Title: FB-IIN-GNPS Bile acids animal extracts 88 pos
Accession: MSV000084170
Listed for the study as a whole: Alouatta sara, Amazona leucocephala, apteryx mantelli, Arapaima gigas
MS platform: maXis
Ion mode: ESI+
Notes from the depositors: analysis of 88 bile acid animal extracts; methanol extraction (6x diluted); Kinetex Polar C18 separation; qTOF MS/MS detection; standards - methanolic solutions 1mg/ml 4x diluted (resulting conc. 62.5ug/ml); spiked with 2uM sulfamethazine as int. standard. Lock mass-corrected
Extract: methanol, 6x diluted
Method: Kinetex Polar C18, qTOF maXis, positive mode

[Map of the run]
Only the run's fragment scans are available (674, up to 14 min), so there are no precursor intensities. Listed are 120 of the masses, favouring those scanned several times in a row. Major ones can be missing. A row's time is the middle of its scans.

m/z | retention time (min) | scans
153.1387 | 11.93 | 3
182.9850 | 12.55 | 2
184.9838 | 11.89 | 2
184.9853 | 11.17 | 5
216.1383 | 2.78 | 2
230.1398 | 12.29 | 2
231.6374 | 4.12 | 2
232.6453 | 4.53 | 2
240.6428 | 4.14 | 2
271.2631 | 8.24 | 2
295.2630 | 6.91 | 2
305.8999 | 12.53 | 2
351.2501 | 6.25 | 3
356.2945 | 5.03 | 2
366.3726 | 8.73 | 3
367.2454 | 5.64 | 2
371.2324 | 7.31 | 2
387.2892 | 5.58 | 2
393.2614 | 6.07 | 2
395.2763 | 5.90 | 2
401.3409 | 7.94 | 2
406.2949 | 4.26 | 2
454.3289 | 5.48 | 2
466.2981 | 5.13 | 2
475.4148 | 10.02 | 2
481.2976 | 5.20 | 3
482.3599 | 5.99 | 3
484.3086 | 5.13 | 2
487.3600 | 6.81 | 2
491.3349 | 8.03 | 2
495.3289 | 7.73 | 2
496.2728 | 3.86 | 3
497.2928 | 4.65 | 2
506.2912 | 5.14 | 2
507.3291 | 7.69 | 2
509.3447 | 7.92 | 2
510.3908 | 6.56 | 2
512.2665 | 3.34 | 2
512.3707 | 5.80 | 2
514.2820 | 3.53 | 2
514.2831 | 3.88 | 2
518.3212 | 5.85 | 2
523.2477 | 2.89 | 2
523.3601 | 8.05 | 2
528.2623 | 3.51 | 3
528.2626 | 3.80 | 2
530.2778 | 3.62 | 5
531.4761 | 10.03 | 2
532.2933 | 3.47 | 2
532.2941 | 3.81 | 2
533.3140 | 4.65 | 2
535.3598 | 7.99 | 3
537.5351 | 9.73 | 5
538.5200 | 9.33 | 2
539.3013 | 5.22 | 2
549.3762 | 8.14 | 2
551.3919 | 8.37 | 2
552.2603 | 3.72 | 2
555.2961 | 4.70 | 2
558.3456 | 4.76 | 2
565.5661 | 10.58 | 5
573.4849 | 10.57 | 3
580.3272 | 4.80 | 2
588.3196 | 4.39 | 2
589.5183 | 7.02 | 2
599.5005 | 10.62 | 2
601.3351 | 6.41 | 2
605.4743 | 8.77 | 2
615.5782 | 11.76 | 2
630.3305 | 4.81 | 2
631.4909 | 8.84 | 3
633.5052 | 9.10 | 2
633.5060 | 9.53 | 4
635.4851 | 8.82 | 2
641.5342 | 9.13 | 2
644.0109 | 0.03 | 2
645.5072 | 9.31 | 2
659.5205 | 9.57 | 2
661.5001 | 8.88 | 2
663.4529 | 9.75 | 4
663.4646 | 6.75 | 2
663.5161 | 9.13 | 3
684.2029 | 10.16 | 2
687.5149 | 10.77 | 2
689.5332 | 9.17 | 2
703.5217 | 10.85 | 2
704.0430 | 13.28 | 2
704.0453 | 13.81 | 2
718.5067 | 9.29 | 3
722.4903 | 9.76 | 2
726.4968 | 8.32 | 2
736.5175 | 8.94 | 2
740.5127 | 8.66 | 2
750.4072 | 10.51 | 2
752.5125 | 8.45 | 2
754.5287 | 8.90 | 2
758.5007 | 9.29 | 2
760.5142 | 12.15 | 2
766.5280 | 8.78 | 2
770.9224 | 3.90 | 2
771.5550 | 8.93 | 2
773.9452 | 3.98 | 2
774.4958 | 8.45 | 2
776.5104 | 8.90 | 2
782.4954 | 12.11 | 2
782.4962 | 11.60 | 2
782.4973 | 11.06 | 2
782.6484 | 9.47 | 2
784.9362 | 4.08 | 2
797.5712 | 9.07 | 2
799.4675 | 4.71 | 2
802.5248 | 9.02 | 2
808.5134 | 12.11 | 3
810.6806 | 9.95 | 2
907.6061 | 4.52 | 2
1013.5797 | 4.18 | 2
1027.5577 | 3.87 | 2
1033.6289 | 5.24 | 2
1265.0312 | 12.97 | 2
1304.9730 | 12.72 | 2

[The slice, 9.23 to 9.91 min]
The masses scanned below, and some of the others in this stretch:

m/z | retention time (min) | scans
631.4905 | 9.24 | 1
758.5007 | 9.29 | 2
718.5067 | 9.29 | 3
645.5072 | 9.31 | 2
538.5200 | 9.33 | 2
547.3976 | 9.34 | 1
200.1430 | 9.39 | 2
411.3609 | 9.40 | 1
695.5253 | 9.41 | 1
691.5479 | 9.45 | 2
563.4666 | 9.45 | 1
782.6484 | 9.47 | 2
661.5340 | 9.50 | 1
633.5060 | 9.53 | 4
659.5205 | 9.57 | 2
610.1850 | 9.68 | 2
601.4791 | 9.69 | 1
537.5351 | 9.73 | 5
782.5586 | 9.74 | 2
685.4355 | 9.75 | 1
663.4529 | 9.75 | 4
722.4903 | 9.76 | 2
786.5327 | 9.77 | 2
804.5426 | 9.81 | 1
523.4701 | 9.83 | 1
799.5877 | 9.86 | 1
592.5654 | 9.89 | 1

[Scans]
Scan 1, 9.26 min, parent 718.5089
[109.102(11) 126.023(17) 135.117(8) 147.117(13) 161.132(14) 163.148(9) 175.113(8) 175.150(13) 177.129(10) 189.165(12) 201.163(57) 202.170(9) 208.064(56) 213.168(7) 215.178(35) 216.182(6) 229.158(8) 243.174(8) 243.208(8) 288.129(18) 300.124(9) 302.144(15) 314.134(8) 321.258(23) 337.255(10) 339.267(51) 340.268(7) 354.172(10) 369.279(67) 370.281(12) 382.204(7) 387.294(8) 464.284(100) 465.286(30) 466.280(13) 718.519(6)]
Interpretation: Fragments with one fitting formula: 163.148 C12H19+, 161.132 C12H17+, 147.117 C11H15+, 135.117 C10H15+.

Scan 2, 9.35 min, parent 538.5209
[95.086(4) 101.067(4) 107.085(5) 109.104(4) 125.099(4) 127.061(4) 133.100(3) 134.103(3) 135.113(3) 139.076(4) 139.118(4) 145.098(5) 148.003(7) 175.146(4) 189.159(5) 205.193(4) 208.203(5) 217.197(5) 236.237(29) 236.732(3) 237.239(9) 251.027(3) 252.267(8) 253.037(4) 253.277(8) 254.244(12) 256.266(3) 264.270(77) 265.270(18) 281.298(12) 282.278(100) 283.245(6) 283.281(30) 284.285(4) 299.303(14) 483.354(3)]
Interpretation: Lipid: Cer 34:1;O2 (C34H67NO3, [M+H]+). Sum composition; the individual chains are not resolved.
Peak assignments:
95.086 C7H11+
107.085 C8H11+
236.237 C16H30N+
282.278 C18H36NO+

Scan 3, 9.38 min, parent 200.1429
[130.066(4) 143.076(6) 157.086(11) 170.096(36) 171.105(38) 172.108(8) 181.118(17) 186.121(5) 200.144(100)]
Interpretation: Tentative composition C14H18N+. The call may need more than this one scan. Estimated probability 0.79.
Peak assignments:
130.066 C9H8N+ loss of C5H10
170.096 C12H12N+ loss of C2H6
171.105 C12H13N+•
200.144 C14H18N+ precursor

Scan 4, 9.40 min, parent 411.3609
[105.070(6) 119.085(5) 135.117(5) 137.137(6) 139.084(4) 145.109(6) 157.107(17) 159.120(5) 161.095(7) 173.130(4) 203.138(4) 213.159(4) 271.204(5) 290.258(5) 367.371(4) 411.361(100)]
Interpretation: Losses from the precursor: CO2 to 367.371. Fragments with one fitting formula: 135.117 C10H15+, 119.085 C9H11+, 105.070 C8H9+.

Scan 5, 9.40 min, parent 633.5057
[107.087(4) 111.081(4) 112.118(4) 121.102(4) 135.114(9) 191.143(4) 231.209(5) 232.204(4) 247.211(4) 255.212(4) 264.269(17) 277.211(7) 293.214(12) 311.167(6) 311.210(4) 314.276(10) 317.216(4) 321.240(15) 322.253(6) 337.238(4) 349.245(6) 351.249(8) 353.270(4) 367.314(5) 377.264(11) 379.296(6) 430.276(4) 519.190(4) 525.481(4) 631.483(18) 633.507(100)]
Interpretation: Ion formula C37H70NaO6+; adduct and structure open. A better scan would help confirm this.

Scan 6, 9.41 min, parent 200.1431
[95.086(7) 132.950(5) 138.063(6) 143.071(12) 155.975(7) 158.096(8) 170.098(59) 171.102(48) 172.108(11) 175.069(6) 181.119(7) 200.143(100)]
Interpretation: Tentative composition C14H18N+. The call may need more than this one scan.

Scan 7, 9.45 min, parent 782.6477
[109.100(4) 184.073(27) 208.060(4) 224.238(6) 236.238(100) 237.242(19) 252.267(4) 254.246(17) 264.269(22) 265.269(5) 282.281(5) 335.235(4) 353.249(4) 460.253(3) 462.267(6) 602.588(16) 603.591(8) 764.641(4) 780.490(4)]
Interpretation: C46H88NO8+; most likely C46H87NO8 as [M+H]+. No structure assigned. Estimated probability 0.87. Likely class: Sphingolipids.
Peak assignments:
224.238 C15H30N+
236.238 C16H30N+
264.269 C18H34N+
602.588 C40H76NO2+ loss of C6H12O6

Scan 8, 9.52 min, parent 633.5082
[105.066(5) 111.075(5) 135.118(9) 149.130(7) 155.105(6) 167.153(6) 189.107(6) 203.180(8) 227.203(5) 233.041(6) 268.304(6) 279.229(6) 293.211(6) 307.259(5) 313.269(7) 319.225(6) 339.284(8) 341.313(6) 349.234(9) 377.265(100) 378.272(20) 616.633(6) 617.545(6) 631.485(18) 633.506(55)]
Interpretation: C37H70NaO6+; most likely C37H70O6 as [M+Na]+. No structure assigned. A better scan would help confirm this. Estimated probability 0.81.
Peak assignments:
155.105 C7H16NaO2+
203.180 C15H23+
279.229 C16H32NaO2+
293.211 C18H29O3+
319.225 C18H32NaO3+
349.234 C19H34NaO4+
377.265 C21H38NaO4+
633.506 C37H70NaO6+ precursor

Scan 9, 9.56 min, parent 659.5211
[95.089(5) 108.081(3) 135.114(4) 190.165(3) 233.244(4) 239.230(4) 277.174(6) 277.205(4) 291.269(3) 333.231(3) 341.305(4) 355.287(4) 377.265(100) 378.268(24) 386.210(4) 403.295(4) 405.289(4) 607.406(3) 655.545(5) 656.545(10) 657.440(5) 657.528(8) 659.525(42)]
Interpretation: C39H72NaO6+; most likely C39H72O6 as [M+Na]+. No structure assigned. Estimated probability 0.77.
Peak assignments:
341.305 C21H41O3+
377.265 C21H38NaO4+
659.525 C39H72NaO6+ precursor

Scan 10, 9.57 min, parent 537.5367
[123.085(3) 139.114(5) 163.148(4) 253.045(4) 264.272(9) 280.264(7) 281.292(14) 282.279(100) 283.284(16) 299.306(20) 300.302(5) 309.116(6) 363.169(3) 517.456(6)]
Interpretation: Tentative composition C34H69N2O2+. A better scan would help confirm this. Estimated probability 0.64.
Candidates for C34H68N2O2 [M+H]+, with the chance of each:
N-[2-(hexadecanoylamino)ethyl]hexadecanamide, CCCCCCCCCCCCCCCC(=O)NCCNC(=O)CCCCCCCCCCCCCCC: 0.27
other: 0.73
Peak assignments:
163.148 C12H19+
280.264 C18H34NO+
282.279 C18H36NO+
299.306 C18H39N2O+

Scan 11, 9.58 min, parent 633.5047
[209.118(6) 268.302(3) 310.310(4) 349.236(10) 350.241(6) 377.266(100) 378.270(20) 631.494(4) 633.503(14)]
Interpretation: C37H70NaO6+; most likely C37H70O6 as [M+Na]+. No structure assigned. Estimated probability 0.85.
Peak assignments:
209.118 C12H17O3+
349.236 C19H34NaO4+
377.266 C21H38NaO4+
633.503 C37H70NaO6+ precursor

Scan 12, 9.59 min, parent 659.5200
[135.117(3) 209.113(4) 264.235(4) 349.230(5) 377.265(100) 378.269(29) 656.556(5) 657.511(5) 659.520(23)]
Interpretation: C39H72NaO6+; most likely C39H72O6 as [M+Na]+. No structure assigned. A better scan would help confirm this. Estimated probability 0.72.
Peak assignments:
377.265 C21H38NaO4+
659.520 C39H72NaO6+ precursor

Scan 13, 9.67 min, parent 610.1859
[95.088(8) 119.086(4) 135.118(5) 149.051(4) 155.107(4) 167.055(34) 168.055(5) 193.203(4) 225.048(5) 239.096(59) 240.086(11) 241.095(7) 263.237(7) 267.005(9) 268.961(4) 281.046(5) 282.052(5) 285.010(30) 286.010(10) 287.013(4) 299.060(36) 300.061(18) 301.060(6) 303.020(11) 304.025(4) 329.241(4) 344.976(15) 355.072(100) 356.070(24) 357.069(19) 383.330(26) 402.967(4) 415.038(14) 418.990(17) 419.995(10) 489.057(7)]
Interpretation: Likely siloxane background ion. Estimated probability 0.95.

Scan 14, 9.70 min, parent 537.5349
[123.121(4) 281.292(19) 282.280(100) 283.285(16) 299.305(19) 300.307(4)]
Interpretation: C34H69N2O2+; most likely C34H68N2O2 as [M+H]+. No structure assigned. A better scan would help confirm this. Estimated probability 0.75.
Candidates for C34H68N2O2 [M+H]+, with the chance of each:
N-[2-(hexadecanoylamino)ethyl]hexadecanamide, CCCCCCCCCCCCCCCC(=O)NCCNC(=O)CCCCCCCCCCCCCCC: 0.36
other: 0.64
Peak assignments:
282.280 C18H36NO+
299.305 C18H39N2O+

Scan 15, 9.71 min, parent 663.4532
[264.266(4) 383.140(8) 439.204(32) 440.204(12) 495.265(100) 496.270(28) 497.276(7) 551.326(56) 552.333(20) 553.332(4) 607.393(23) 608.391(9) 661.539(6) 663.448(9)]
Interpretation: [M+H]+, C42H63O4P, CC(C)(C)c1cc(C(C)(C)C)ccc1OP(=O)(Oc1ccc(C(C)(C)C)cc1C(C)(C)C)Oc1ccc(C(C)(C)C)cc1C(C)(C)C, Tris(2,4-di-tert-butylphenyl)phosphate [level 2]. Class: Organic acids and derivatives / Organic phosphoric acids and derivatives.
Peak assignments:
383.140 C22H24O4P+
439.204 C26H32O4P+
495.265 C30H40O4P+ loss of C12H24
551.326 C34H48O4P+ loss of C8H16
607.393 C38H56O4P+ loss of C4H8
663.448 C42H64O4P+ precursor

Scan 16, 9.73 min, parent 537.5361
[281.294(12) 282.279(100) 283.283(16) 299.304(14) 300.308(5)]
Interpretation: Tentatively N-[2-(hexadecanoylamino)ethyl]hexadecanamide, CCCCCCCCCCCCCCCC(=O)NCCNC(=O)CCCCCCCCCCCCCCC or a related isomer (C34H68N2O2, [M+H]+). Estimated probability 0.57. Likely class: Fatty Acyls.
Peak assignments:
281.294 C18H37N2+
282.279 C18H36NO+

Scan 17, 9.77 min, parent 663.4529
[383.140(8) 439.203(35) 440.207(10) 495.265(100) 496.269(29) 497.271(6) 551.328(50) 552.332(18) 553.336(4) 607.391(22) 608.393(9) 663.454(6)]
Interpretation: C42H63O4P, seen as [M+H]+. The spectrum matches Tris(2,4-di-tert-butylphenyl)phosphate, CC(C)(C)c1ccc(OP(=O)(Oc2ccc(C(C)(C)C)cc2C(C)(C)C)Oc2ccc(C(C)(C)C)cc2C(C)(C)C)c(C(C)(C)C)c1 (MSI level 2). Class: Organic phosphoric acids and derivatives.
Peak assignments:
383.140 C22H24O4P+
439.203 C26H32O4P+
495.265 C30H40O4P+ loss of C12H24
551.328 C34H48O4P+ loss of C8H16
607.391 C38H56O4P+ loss of C4H8
663.454 C42H64O4P+ precursor

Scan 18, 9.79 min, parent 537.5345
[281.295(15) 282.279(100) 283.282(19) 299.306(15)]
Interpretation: Tentatively N-[2-(hexadecanoylamino)ethyl]hexadecanamide, CCCCCCCCCCCCCCCC(=O)NCCNC(=O)CCCCCCCCCCCCCCC or a related isomer (C34H68N2O2, [M+H]+). Estimated probability 0.57. Likely class: Fatty Acyls.
Peak assignments:
281.295 C18H37N2+
282.279 C18H36NO+
299.306 C18H39N2O+

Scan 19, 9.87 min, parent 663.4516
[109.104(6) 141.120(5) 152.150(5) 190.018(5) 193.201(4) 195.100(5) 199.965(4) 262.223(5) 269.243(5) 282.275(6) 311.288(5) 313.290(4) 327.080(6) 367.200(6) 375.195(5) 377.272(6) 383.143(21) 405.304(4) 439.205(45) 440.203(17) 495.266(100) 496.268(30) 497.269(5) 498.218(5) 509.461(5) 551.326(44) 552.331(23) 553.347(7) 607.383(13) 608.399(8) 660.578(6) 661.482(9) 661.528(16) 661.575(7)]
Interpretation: Likely Tris(2,4-di-tert-butylphenyl)phosphate, CC(C)(C)c1ccc(OP(=O)(Oc2ccc(C(C)(C)C)cc2C(C)(C)C)Oc2ccc(C(C)(C)C)cc2C(C)(C)C)c(C(C)(C)C)c1 (C42H63O4P, [M+H]+).

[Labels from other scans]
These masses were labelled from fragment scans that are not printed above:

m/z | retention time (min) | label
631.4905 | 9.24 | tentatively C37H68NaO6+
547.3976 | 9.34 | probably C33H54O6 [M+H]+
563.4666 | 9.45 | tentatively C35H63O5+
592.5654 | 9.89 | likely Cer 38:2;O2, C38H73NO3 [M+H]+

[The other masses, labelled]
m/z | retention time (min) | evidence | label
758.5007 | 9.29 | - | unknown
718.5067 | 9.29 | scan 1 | unknown
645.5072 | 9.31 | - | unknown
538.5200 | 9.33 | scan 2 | Cer 34:1;O2, C34H67NO3 [M+H]+
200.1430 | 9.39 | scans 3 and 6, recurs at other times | tentatively C14H18N+ (perhaps background, or a peak's tail)
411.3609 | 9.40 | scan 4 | unknown
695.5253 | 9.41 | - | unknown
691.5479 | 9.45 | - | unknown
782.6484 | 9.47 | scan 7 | probably C46H87NO8 [M+H]+
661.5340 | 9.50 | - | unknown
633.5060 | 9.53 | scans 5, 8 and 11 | probably C37H70O6 [M+Na]+
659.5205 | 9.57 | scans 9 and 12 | probably C39H72O6 [M+Na]+
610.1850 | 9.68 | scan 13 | probably a siloxane background ion
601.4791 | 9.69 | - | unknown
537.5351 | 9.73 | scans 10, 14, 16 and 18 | tentatively N-[2-(hexadecanoylamino)ethyl]hexadecanamide or an isomer, C34H68N2O2 [M+H]+, usually a lab contaminant
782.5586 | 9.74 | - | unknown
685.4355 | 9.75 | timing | probably [M+Na]+ of the molecule that gives 663.4529 (putatively Tris(2,4-di-tert-butylphenyl)phosphate), usually a lab contaminant
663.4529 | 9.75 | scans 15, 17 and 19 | putatively Tris(2,4-di-tert-butylphenyl)phosphate, C42H63O4P [M+H]+, usually a lab contaminant
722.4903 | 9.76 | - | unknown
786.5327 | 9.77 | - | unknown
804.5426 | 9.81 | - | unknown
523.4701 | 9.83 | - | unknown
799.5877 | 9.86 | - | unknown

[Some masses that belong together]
- At 9.75 min, 2 masses probably come from one molecule, putatively Tris(2,4-di-tert-butylphenyl)phosphate (C42H63O4P), usually a lab contaminant: 663.4529 [M+H]+ and 685.4355 [M+Na]+.